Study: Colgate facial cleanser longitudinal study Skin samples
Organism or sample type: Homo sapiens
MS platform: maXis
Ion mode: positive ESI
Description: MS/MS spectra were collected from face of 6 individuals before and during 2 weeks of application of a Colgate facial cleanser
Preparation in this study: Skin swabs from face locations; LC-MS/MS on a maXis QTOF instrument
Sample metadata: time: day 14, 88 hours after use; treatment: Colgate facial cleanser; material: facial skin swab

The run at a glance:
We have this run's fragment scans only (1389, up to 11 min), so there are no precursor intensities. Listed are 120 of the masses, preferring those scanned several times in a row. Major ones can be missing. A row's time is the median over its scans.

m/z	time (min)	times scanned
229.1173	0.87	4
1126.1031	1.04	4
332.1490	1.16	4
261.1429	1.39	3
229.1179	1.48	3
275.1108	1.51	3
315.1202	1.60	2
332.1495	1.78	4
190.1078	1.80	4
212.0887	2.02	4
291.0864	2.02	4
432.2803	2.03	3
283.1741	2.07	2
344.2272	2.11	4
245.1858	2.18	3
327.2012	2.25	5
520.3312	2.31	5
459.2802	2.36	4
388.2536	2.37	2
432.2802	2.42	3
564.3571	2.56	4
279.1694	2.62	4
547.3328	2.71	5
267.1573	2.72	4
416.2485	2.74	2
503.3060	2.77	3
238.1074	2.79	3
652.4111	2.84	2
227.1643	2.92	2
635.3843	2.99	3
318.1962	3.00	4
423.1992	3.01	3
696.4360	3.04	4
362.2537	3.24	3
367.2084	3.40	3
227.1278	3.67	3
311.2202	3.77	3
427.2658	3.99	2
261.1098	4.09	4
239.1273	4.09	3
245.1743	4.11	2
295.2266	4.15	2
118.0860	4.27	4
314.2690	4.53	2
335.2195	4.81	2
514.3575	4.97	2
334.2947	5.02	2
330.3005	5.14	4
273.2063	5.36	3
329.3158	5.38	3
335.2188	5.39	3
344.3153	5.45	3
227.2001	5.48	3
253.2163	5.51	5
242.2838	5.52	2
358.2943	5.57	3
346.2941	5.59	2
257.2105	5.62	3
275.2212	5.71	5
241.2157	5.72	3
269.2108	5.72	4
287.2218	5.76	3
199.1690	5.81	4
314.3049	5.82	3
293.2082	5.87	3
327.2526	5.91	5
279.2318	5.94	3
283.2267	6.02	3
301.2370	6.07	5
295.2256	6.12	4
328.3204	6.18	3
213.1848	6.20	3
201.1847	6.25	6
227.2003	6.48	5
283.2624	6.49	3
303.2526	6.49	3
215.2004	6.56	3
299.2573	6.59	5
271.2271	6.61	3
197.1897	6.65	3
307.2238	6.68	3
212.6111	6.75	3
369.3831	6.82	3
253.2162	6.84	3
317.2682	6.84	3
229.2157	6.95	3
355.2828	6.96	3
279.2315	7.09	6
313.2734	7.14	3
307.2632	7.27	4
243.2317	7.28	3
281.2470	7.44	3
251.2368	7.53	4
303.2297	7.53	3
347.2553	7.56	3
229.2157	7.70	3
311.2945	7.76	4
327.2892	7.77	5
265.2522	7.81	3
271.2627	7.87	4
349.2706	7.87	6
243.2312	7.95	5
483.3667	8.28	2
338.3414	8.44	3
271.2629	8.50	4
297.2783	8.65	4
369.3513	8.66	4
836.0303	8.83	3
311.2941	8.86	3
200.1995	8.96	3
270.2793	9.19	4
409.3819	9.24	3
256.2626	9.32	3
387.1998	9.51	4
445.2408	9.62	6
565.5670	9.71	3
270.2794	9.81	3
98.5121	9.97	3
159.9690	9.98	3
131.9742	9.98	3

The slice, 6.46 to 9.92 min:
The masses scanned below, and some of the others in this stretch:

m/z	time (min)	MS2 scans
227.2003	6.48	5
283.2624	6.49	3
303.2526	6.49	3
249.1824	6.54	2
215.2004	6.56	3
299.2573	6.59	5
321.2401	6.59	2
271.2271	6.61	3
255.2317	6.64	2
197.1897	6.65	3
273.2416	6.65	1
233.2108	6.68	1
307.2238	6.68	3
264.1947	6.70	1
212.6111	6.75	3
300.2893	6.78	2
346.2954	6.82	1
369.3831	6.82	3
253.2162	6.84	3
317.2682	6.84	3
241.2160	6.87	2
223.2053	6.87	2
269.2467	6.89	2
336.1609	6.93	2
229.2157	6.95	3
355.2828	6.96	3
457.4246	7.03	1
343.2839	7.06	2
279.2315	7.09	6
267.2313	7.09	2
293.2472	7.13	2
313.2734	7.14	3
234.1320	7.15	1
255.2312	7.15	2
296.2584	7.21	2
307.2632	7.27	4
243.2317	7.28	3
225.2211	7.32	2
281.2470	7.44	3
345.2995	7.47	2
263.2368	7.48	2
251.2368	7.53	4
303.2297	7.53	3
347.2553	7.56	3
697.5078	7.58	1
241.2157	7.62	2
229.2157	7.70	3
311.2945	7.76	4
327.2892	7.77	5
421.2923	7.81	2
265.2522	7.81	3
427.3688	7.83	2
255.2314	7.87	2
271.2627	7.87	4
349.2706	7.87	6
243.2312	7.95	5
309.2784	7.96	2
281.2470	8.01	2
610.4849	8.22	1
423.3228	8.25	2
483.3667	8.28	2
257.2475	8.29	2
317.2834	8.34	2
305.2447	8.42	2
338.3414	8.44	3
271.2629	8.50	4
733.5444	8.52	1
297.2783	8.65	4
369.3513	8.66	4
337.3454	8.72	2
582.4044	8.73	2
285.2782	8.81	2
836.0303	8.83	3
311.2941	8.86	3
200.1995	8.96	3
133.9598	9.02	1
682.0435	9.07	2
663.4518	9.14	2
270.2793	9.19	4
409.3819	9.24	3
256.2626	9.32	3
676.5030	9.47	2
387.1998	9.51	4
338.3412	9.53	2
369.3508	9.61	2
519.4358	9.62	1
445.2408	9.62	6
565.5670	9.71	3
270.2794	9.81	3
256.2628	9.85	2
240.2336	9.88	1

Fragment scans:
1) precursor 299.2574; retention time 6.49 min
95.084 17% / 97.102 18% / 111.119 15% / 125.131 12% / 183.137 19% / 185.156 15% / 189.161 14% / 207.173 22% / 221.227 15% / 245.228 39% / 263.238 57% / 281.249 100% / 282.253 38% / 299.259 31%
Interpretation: The ion is C18H35O3+.
Peak formulas, by exact mass:
  299.259 C18H35O3+ (precursor)
  281.249 C18H33O2+ (loss of H2O)
  263.238 C18H31O+ (loss of 2 H2O)
  245.228 C18H29+ (loss of 3 H2O)
  221.227 C16H29+ (loss of C2H6O3)
  183.137 C11H19O2+
  125.131 C9H17+
  97.102 C7H13+

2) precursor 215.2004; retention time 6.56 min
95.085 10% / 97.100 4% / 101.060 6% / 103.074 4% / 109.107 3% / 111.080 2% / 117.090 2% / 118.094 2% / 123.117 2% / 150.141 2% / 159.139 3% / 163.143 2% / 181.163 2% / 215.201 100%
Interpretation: The ion is C13H27O2+.
Possible structures for C13H26O2 [M+H]+ (probability):
  Methyl laurate, CCCCCCCCCCCC(=O)OC, p=21%
  Undecyl acetate, CCCCCCCCCCCOC(C)=O, p=11%
  methyl 5,9-dimethyldecanoate, COC(=O)CCCC(C)CCCC(C)C, p=5%
  something else, p=63%
Peak formulas, by exact mass:
  215.201 C13H27O2+ (precursor)
  117.090 C6H13O2+ (loss of C7H14)
  111.080 C7H11O+
  103.074 C5H11O2+
  101.060 C5H9O2+
  97.100 C7H13+
  95.085 C7H11+

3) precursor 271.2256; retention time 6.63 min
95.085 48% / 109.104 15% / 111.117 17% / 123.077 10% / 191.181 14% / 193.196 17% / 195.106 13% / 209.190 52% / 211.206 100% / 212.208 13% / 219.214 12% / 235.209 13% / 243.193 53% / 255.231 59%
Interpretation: The ion is C16H31O3+.
Peak formulas, by exact mass:
  211.206 C14H27O+ (loss of C2H4O2)
  209.190 C14H25O+ (loss of C2H6O2)
  193.196 C14H25+ (loss of C2H6O3)
  111.117 C8H15+
  95.085 C7H11+

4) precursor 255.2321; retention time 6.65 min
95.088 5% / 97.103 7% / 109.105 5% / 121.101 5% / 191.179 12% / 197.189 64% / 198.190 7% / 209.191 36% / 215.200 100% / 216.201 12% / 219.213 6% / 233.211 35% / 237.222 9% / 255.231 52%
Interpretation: The ion is C16H31O2+.
Peak formulas, by exact mass:
  255.231 C16H31O2+ (precursor)
  237.222 C16H29O+ (loss of H2O)
  215.200 C13H27O2+ (loss of C3H4)
  209.191 C14H25O+ (loss of C2H6O)
  197.189 C13H25O+ (loss of C3H6O)
  191.179 C14H23+
  121.101 C9H13+

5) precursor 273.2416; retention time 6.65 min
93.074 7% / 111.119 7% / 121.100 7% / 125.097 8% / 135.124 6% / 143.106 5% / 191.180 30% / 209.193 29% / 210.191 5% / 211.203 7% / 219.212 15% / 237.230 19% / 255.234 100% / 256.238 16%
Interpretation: Likely formula C16H32O3 ([M+H]+, ion C16H33O3+).

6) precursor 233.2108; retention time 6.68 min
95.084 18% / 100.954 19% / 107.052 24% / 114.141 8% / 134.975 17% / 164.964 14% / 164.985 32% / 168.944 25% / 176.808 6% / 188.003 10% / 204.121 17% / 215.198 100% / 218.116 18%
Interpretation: Tentative composition C13H29O3+. Much of the strong signal is not assigned to this ion.

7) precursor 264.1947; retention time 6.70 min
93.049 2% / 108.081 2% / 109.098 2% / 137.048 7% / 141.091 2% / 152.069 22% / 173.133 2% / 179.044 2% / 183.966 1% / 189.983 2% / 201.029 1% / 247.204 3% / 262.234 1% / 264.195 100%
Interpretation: The ion is C16H26NO2+. A better scan would help confirm this.

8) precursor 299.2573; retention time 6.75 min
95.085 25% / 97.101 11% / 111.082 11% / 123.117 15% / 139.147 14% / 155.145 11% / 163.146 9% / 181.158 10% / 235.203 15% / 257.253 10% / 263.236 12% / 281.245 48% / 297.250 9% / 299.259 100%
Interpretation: The ion is C18H35O3+.
Possible structures for C18H34O3 [M+H]+ (probability):
  FA 18:1+1O, CCCCCCCCC1OC1CCCCCCCC(=O)O, p=10%
  10-Oxooctadecanoic acid, CCCCCCCCC(=O)CCCCCCCCC(=O)O, p=6%
  something else, p=84%
Peak formulas, by exact mass:
  299.259 C18H35O3+ (precursor)
  281.245 C18H33O2+ (loss of H2O)
  263.236 C18H31O+ (loss of 2 H2O)
  181.158 C12H21O+
  139.147 C10H19+
  123.117 C9H15+
  111.082 C7H11O+
  97.101 C7H13+
  95.085 C7H11+

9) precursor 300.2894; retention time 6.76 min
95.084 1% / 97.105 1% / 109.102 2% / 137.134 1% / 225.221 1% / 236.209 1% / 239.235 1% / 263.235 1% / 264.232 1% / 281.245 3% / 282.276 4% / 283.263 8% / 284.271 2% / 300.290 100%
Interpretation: The ion is C18H38NO2+.
Peak formulas, by exact mass:
  300.290 C18H38NO2+ (precursor)
  283.263 C18H35O2+ (loss of NH3)
  239.235 C16H31O+ (loss of C2H7NO)
  225.221 C15H29O+ (loss of C3H9NO)
  109.102 C8H13+

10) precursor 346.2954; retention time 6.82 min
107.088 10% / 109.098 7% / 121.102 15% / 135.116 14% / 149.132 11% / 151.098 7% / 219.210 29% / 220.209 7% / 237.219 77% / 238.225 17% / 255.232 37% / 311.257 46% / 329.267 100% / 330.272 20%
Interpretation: Likely formula C19H36O4 ([M+NH4]+, ion C19H40NO4+). Likely class: Glycerolipids.
Peak formulas, by exact mass:
  329.267 C19H37O4+ (loss of NH3)
  311.257 C19H35O3+ (loss of H2O + NH3)
  255.232 C16H31O2+ (loss of C3H9NO2)
  237.219 C16H29O+
  219.210 C16H27+
  149.132 C11H17+
  135.116 C10H15+
  121.102 C9H13+

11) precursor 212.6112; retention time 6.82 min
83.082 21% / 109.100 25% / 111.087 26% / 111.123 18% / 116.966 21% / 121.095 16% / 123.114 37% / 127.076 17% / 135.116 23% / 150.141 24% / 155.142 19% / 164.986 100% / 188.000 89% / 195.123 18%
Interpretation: Not annotated.

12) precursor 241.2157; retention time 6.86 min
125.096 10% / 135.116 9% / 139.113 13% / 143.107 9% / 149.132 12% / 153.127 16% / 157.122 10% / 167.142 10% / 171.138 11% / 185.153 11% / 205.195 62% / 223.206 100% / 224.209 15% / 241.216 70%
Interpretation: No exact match. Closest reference: delta-Tridecalactone, CCCCCCCCC1CCCC(=O)O1 ([M+H]+ 213.1849), shifted by +28.0313 (+C2H4). (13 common, 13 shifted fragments) Likely C15H28O2, observed as [M+H]+. The formula is firmer than the structure.
Peak formulas, by exact mass:
  241.216 C15H29O2+ (precursor)
  223.206 C15H27O+ (loss of H2O)
  205.195 C15H25+ (loss of 2 H2O)
  185.153 C11H21O2+ (loss of C4H8)
  171.138 C10H19O2+ (loss of C5H10)
  167.142 C11H19O+ (loss of C4H10O)
  157.122 C9H17O2+ (loss of C6H12)
  153.127 C10H17O+ (loss of C5H12O)
  143.107 C8H15O2+ (loss of C7H14)
  139.113 C9H15O+
  125.096 C8H13O+

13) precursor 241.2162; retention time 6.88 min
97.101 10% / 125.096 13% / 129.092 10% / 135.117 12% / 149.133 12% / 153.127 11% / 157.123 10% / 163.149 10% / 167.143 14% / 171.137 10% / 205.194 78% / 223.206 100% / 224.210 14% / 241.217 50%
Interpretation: Likely formula C15H28O2 ([M+H]+, ion C15H29O2+).
Peak formulas, by exact mass:
  241.217 C15H29O2+ (precursor)
  223.206 C15H27O+ (loss of H2O)
  205.194 C15H25+ (loss of 2 H2O)
  171.137 C10H19O2+ (loss of C5H10)
  167.143 C11H19O+ (loss of C4H10O)
  157.123 C9H17O2+ (loss of C6H12)
  153.127 C10H17O+ (loss of C5H12O)
  129.092 C7H13O2+
  125.096 C8H13O+
  97.101 C7H13+

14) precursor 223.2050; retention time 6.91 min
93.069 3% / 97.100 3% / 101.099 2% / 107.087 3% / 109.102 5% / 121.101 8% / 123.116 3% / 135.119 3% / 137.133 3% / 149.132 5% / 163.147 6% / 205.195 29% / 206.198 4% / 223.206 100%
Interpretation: Comes out with scan 12, and together they fit one molecule, C15H28O2, as [M+H]+ there and [M+H-H2O]+ here. That would make the ion C15H27O+.
Peak formulas, by exact mass:
  223.206 C15H27O+ (precursor)
  205.195 C15H25+ (loss of H2O)
  163.147 C12H19+ (loss of C3H8O)
  149.132 C11H17+ (loss of C4H10O)
  137.133 C10H17+ (loss of C5H10O)
  123.116 C9H15+
  121.101 C9H13+
  109.102 C8H13+
  107.087 C8H11+
  97.100 C7H13+
  93.069 C7H9+

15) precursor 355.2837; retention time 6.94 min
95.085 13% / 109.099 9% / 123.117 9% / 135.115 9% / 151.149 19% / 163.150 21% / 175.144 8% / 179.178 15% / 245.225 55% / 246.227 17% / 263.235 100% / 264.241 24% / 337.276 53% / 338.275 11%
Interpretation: Likely formula C21H38O4 ([M+H]+, ion C21H39O4+). Likely class: Fatty Acyls.
Peak formulas, by exact mass:
  263.235 C18H31O+ (loss of C3H8O3)
  245.225 C18H29+
  179.178 C13H23+
  151.149 C11H19+
  123.117 C9H15+
  95.085 C7H11+

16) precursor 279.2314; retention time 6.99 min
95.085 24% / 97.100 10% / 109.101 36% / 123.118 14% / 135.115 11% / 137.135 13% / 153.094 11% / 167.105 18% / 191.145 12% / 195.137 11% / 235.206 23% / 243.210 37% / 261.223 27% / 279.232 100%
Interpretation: The ion is C18H31O2+.
Peak formulas, by exact mass:
  279.232 C18H31O2+ (precursor)
  243.210 C18H27+ (loss of 2 H2O)
  235.206 C16H27O+ (loss of C2H4O)
  195.137 C12H19O2+ (loss of C6H12)
  123.118 C9H15+
  109.101 C8H13+
  97.100 C7H13+
  95.085 C7H11+

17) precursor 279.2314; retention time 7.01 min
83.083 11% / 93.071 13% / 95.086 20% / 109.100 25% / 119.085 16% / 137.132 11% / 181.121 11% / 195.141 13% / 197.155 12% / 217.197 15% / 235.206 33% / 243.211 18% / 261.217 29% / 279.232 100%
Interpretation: The ion is C18H31O2+.
Peak formulas, by exact mass:
  279.232 C18H31O2+ (precursor)
  243.211 C18H27+ (loss of 2 H2O)
  235.206 C16H27O+ (loss of C2H4O)
  181.121 C11H17O2+ (loss of C7H14)
  137.132 C10H17+
  119.085 C9H11+
  109.100 C8H13+
  95.086 C7H11+
  93.071 C7H9+

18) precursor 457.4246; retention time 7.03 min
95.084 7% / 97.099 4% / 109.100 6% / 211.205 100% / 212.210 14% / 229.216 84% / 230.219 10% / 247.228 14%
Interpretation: The ion is C28H57O4+.
Peak formulas, by exact mass:
  247.228 C14H31O3+
  229.216 C14H29O2+
  211.205 C14H27O+
  109.100 C8H13+
  95.084 C7H11+

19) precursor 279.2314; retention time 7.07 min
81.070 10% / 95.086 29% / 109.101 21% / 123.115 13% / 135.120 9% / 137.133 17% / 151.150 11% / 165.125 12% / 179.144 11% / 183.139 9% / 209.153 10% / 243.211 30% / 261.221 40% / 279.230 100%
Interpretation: The ion is C18H31O2+. Likely class: Fatty Acyls.
Peak formulas, by exact mass:
  279.230 C18H31O2+ (precursor)
  261.221 C18H29O+ (loss of H2O)
  243.211 C18H27+ (loss of 2 H2O)
  209.153 C13H21O2+ (loss of C5H10)
  179.144 C12H19O+
  137.133 C10H17+
  109.101 C8H13+
  95.086 C7H11+
  81.070 C6H9+

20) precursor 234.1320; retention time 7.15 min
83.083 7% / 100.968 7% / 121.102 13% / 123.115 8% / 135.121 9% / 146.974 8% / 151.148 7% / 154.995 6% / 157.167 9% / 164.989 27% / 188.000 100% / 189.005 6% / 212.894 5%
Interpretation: Fragments with one fitting formula: 121.102 C9H13+.

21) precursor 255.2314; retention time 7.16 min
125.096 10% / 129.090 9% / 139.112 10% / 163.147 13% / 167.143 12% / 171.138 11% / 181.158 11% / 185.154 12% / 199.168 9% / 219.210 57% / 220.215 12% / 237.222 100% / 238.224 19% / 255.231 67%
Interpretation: The ion is C16H31O2+.
Peak formulas, by exact mass:
  255.231 C16H31O2+ (precursor)
  237.222 C16H29O+ (loss of H2O)
  219.210 C16H27+ (loss of 2 H2O)
  199.168 C12H23O2+ (loss of C4H8)
  185.154 C11H21O2+ (loss of C5H10)
  181.158 C12H21O+ (loss of C4H10O)
  171.138 C10H19O2+ (loss of C6H12)
  167.143 C11H19O+ (loss of C5H12O)
  139.112 C9H15O+
  129.090 C7H13O2+
  125.096 C8H13O+

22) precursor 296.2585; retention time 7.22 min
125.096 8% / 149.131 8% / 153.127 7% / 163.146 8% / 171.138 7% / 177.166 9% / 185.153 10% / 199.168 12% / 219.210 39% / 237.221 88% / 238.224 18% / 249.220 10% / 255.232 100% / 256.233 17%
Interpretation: The ion is C18H34NO2+. Another ion of the same compound would help confirm this.
Peak formulas, by exact mass:
  255.232 C16H31O2+ (loss of C2H3N)
  249.220 C17H29O+ (loss of CH5NO)
  237.221 C16H29O+ (loss of C2H5NO)
  219.210 C16H27+ (loss of C2H7NO2)
  199.168 C12H23O2+ (loss of C6H11N)
  185.153 C11H21O2+
  171.138 C10H19O2+
  153.127 C10H17O+
  125.096 C8H13O+

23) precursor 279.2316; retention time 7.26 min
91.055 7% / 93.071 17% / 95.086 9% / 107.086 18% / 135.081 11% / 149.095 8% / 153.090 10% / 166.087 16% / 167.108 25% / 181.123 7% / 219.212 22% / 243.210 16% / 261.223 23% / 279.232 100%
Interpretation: The ion is C18H31O2+.
Peak formulas, by exact mass:
  279.232 C18H31O2+ (precursor)
  261.223 C18H29O+ (loss of H2O)
  243.210 C18H27+ (loss of 2 H2O)
  219.212 C16H27+ (loss of C2H4O2)
  181.123 C11H17O2+ (loss of C7H14)
  167.108 C10H15O2+
  153.090 C9H13O2+
  149.095 C10H13O+
  135.081 C9H11O+
  107.086 C8H11+
  95.086 C7H11+
  93.071 C7H9+
  91.055 C7H7+

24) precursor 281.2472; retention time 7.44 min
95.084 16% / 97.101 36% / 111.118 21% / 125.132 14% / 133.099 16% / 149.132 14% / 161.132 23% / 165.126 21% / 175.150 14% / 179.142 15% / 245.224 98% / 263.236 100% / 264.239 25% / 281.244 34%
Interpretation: The ion is C18H33O2+. Likely class: Fatty Acyls.
Peak formulas, by exact mass:
  281.244 C18H33O2+ (precursor)
  263.236 C18H31O+ (loss of H2O)
  245.224 C18H29+ (loss of 2 H2O)
  179.142 C12H19O+
  165.126 C11H17O+
  149.132 C11H17+
  125.132 C9H17+
  97.101 C7H13+

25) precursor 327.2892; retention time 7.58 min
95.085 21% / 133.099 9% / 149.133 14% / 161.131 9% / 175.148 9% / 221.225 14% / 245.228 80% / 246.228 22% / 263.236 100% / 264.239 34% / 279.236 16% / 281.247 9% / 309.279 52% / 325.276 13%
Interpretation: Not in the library, but it fragments like MG 18:2 offset by -27.9949 = -CO. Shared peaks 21, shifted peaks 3. Ion C20H39O3+, neutral C20H38O3. The link is tentative.
Peak formulas, by exact mass:
  309.279 C20H37O2+ (loss of H2O)
  263.236 C18H31O+
  245.228 C18H29+
  221.225 C16H29+
  175.148 C13H19+
  149.133 C11H17+
  95.085 C7H11+

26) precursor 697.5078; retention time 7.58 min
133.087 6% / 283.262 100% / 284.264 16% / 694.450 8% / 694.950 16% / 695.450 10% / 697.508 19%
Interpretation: Tentative composition C36H73O12+. Another ion of the same compound would help confirm this.
Peak formulas, by exact mass:
  697.508 C36H73O12+ (precursor)
  283.262 C18H35O2+

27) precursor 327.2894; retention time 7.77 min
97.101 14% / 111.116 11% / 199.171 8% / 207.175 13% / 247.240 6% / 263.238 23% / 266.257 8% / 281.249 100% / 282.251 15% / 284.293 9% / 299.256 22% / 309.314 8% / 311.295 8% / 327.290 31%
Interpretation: The ion is C20H39O3+.
Peak formulas, by exact mass:
  327.290 C20H39O3+ (precursor)
  299.256 C18H35O3+ (loss of C2H4)
  281.249 C18H33O2+ (loss of C2H6O)
  263.238 C18H31O+
  247.240 C18H31+
  111.116 C8H15+
  97.101 C7H13+

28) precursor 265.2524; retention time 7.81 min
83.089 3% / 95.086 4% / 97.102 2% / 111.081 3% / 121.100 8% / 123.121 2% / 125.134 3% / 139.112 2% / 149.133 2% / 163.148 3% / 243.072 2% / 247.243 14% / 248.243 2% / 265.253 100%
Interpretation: The ion is C18H33O+.
Peak formulas, by exact mass:
  265.253 C18H33O+ (precursor)
  247.243 C18H31+ (loss of H2O)
  163.148 C12H19+
  149.133 C11H17+
  139.112 C9H15O+
  125.134 C9H17+
  121.100 C9H13+
  111.081 C7H11O+
  97.102 C7H13+
  95.086 C7H11+

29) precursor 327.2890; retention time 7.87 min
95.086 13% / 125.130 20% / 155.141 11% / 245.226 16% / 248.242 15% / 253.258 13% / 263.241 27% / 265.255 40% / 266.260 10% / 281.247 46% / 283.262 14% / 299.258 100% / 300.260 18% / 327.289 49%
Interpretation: The ion is C20H39O3+.
Possible structures for C20H38O3 [M+H]+ (probability):
  ethyl 8-(3-octyloxiran-2-yl)octanoate, CCCCCCCCC1OC1CCCCCCCC(=O)OCC, p=7%
  ethyl 8-oxooctadecanoate, CCCCCCCCCCC(=O)CCCCCCC(=O)OCC, p=6%
  ethyl 10-oxooctadecanoate, CCCCCCCCC(=O)CCCCCCCCC(=O)OCC, p=6%
  something else, p=81%
Peak formulas, by exact mass:
  327.289 C20H39O3+ (precursor)
  299.258 C18H35O3+ (loss of C2H4)
  283.262 C18H35O2+ (loss of C2H4O)
  281.247 C18H33O2+ (loss of C2H6O)
  245.226 C18H29+
  95.086 C7H11+

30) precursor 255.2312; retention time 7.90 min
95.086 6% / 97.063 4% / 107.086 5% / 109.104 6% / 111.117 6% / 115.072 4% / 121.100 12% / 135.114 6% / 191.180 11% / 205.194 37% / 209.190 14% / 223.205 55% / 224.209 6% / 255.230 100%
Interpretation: The ion is C16H31O2+. Likely class: Fatty Acyls.
Peak formulas, by exact mass:
  255.230 C16H31O2+ (precursor)
  223.205 C15H27O+ (loss of CH4O)
  209.190 C14H25O+ (loss of C2H6O)
  205.194 C15H25+
  191.180 C14H23+
  121.100 C9H13+
  111.117 C8H15+
  107.086 C8H11+
  95.086 C7H11+

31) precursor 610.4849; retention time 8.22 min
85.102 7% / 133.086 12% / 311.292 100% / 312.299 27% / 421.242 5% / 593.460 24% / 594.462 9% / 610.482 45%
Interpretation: Tentatively CCCCCCCCCCCCCCCCCC(=O)OCCOCCOCCOCCOCCOCCOCCO or a related isomer (C32H64O9, [M+NH4]+). Likely class: Fatty Acyls.
Peak formulas, by exact mass:
  610.482 C32H68NO9+ (precursor)
  593.460 C32H65O9+ (loss of NH3)
  311.292 C20H39O2+
  85.102 C6H13+

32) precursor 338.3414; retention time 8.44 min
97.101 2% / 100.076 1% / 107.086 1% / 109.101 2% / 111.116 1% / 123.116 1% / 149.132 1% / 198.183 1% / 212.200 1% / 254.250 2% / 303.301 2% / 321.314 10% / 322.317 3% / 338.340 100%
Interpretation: Lipid FA 22:1 amide (C22H43NO, [M+H]+); chains and positions are not fixed.
Peak formulas, by exact mass:
  338.340 C22H44NO+ (precursor)
  321.314 C22H41O+ (loss of NH3)
  212.200 C13H26NO+
  149.132 C11H17+
  123.116 C9H15+
  111.116 C8H15+
  109.101 C8H13+
  107.086 C8H11+
  100.076 C5H10NO+
  97.101 C7H13+

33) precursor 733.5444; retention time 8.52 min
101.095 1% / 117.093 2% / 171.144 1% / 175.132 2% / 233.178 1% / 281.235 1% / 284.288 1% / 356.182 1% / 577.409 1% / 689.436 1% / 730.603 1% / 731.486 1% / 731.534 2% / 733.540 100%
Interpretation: Tentative composition C38H78NaO11+. Another ion of the same compound would help confirm this.

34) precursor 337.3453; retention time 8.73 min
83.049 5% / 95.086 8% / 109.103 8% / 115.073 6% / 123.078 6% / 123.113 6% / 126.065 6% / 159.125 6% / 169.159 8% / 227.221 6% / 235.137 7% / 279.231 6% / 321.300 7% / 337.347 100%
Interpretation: Tentative composition C23H45O+. Another ion of the same compound would help confirm this.

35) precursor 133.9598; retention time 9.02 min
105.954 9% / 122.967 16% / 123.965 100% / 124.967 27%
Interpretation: Likely inorganic or metal-containing ion. A better scan would help confirm this.

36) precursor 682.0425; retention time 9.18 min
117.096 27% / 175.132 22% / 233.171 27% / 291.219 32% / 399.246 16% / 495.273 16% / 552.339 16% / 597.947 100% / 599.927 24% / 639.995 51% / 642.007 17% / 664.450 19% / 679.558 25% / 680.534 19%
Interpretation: Mass differences fit C3H6 to 639.995.

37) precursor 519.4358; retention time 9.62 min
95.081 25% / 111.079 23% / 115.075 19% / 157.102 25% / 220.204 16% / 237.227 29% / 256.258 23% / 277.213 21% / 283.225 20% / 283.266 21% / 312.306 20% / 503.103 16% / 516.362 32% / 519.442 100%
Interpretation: Fragments with one fitting formula: 157.102 C12H13+.

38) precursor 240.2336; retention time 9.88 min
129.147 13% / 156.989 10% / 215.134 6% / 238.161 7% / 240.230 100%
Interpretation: Tentative composition C15H30NO+. A better scan would help confirm this.

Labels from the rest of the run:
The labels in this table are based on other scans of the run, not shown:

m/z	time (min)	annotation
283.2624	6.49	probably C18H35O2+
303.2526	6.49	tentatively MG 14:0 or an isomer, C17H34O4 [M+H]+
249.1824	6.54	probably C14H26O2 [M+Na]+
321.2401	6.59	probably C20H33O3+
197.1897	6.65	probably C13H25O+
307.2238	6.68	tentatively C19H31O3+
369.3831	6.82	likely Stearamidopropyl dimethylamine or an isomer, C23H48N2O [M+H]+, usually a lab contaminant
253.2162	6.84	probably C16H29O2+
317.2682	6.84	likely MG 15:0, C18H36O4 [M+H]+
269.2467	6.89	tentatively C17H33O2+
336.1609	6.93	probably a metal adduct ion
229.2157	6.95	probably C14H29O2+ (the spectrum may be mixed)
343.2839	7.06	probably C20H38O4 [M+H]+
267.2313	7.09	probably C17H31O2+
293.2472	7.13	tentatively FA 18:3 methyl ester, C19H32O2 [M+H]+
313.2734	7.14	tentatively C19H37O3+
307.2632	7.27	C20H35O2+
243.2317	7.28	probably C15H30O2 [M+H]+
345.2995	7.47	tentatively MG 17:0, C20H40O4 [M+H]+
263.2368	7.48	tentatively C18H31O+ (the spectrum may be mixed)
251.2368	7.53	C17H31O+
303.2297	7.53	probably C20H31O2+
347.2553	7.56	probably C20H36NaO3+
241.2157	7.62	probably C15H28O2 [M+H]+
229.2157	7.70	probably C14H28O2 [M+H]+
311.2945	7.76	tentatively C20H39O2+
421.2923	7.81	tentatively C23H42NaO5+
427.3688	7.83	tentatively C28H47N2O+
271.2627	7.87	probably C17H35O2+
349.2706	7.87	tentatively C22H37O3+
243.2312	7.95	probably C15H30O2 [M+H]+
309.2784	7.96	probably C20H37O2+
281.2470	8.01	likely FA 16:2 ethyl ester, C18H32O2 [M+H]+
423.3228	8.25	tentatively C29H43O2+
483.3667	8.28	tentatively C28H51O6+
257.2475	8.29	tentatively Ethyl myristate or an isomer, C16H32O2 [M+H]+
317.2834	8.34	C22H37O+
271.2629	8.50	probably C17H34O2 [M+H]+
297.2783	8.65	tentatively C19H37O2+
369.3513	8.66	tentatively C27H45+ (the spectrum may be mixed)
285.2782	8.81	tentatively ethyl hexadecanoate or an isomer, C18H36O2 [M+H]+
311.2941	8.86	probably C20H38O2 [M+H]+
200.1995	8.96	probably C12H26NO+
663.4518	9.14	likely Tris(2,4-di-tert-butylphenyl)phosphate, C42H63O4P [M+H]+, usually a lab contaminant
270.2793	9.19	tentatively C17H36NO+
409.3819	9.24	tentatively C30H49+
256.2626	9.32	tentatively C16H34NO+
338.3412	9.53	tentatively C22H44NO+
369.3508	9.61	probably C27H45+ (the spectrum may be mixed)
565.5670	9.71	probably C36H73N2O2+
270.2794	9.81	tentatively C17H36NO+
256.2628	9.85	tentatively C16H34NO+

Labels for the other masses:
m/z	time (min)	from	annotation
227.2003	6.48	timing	probably [M+H]+ of the molecule that gives 249.1824 (C14H26O2)
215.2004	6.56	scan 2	C13H27O2+
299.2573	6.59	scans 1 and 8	C18H35O3+
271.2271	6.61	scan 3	C16H31O3+
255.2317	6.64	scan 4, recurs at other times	C16H31O2+ (perhaps background, or a peak's tail)
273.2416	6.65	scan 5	probably C16H32O3 [M+H]+
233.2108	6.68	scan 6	tentatively C13H29O3+ (the spectrum may be mixed)
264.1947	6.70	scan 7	probably C16H26NO2+
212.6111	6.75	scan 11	unknown
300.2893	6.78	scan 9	C18H38NO2+
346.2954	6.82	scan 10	probably C19H36O4 [M+NH4]+
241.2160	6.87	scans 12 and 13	probably C15H28O2 [M+H]+
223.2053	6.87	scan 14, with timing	probably [M+H-H2O]+ of the molecule that gives 241.2160 (C15H28O2)
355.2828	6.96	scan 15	probably C21H38O4 [M+H]+
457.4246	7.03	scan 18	C28H57O4+
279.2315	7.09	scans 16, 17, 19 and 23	C18H31O2+
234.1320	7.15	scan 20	unknown
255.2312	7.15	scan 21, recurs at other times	C16H31O2+ (perhaps background, or a peak's tail)
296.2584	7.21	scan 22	probably C18H34NO2+
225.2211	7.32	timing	probably [M+H-H2O]+ of the molecule that gives 243.2317 (C15H30O2)
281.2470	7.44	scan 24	C18H33O2+
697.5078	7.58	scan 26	tentatively C36H73O12+
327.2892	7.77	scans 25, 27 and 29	C20H39O3+
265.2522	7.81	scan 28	C18H33O+
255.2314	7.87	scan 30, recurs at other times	C16H31O2+ (perhaps background, or a peak's tail)
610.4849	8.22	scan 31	tentatively CCCCCCCCCCCCCCCCCC(=O)OCCOCCOCCOCCOCCOCCOCCO or an isomer, C32H64O9 [M+NH4]+, usually a lab contaminant
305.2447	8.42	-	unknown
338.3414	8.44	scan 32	FA 22:1 amide, C22H43NO [M+H]+, usually a lab contaminant
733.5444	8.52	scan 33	tentatively C38H78NaO11+
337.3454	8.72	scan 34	tentatively C23H45O+
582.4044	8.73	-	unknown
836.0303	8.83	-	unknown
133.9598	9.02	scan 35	probably an inorganic or metal-containing ion
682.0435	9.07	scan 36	unknown
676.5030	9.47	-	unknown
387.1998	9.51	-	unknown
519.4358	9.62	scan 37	unknown
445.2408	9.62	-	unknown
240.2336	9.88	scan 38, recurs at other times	tentatively C15H30NO+ (perhaps background, or a peak's tail)

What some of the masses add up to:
- At 6.54 min, 2 masses probably come from one molecule, C14H26O2: 249.1824 [M+Na]+ and 227.2003 [M+H]+.
- At 6.87 min, 2 masses probably come from one molecule, C15H28O2: 241.2160 [M+H]+ and 223.2053 [M+H-H2O]+.
- At 7.28 min, 2 masses probably come from one molecule, C15H30O2: 243.2317 [M+H]+ and 225.2211 [M+H-H2O]+.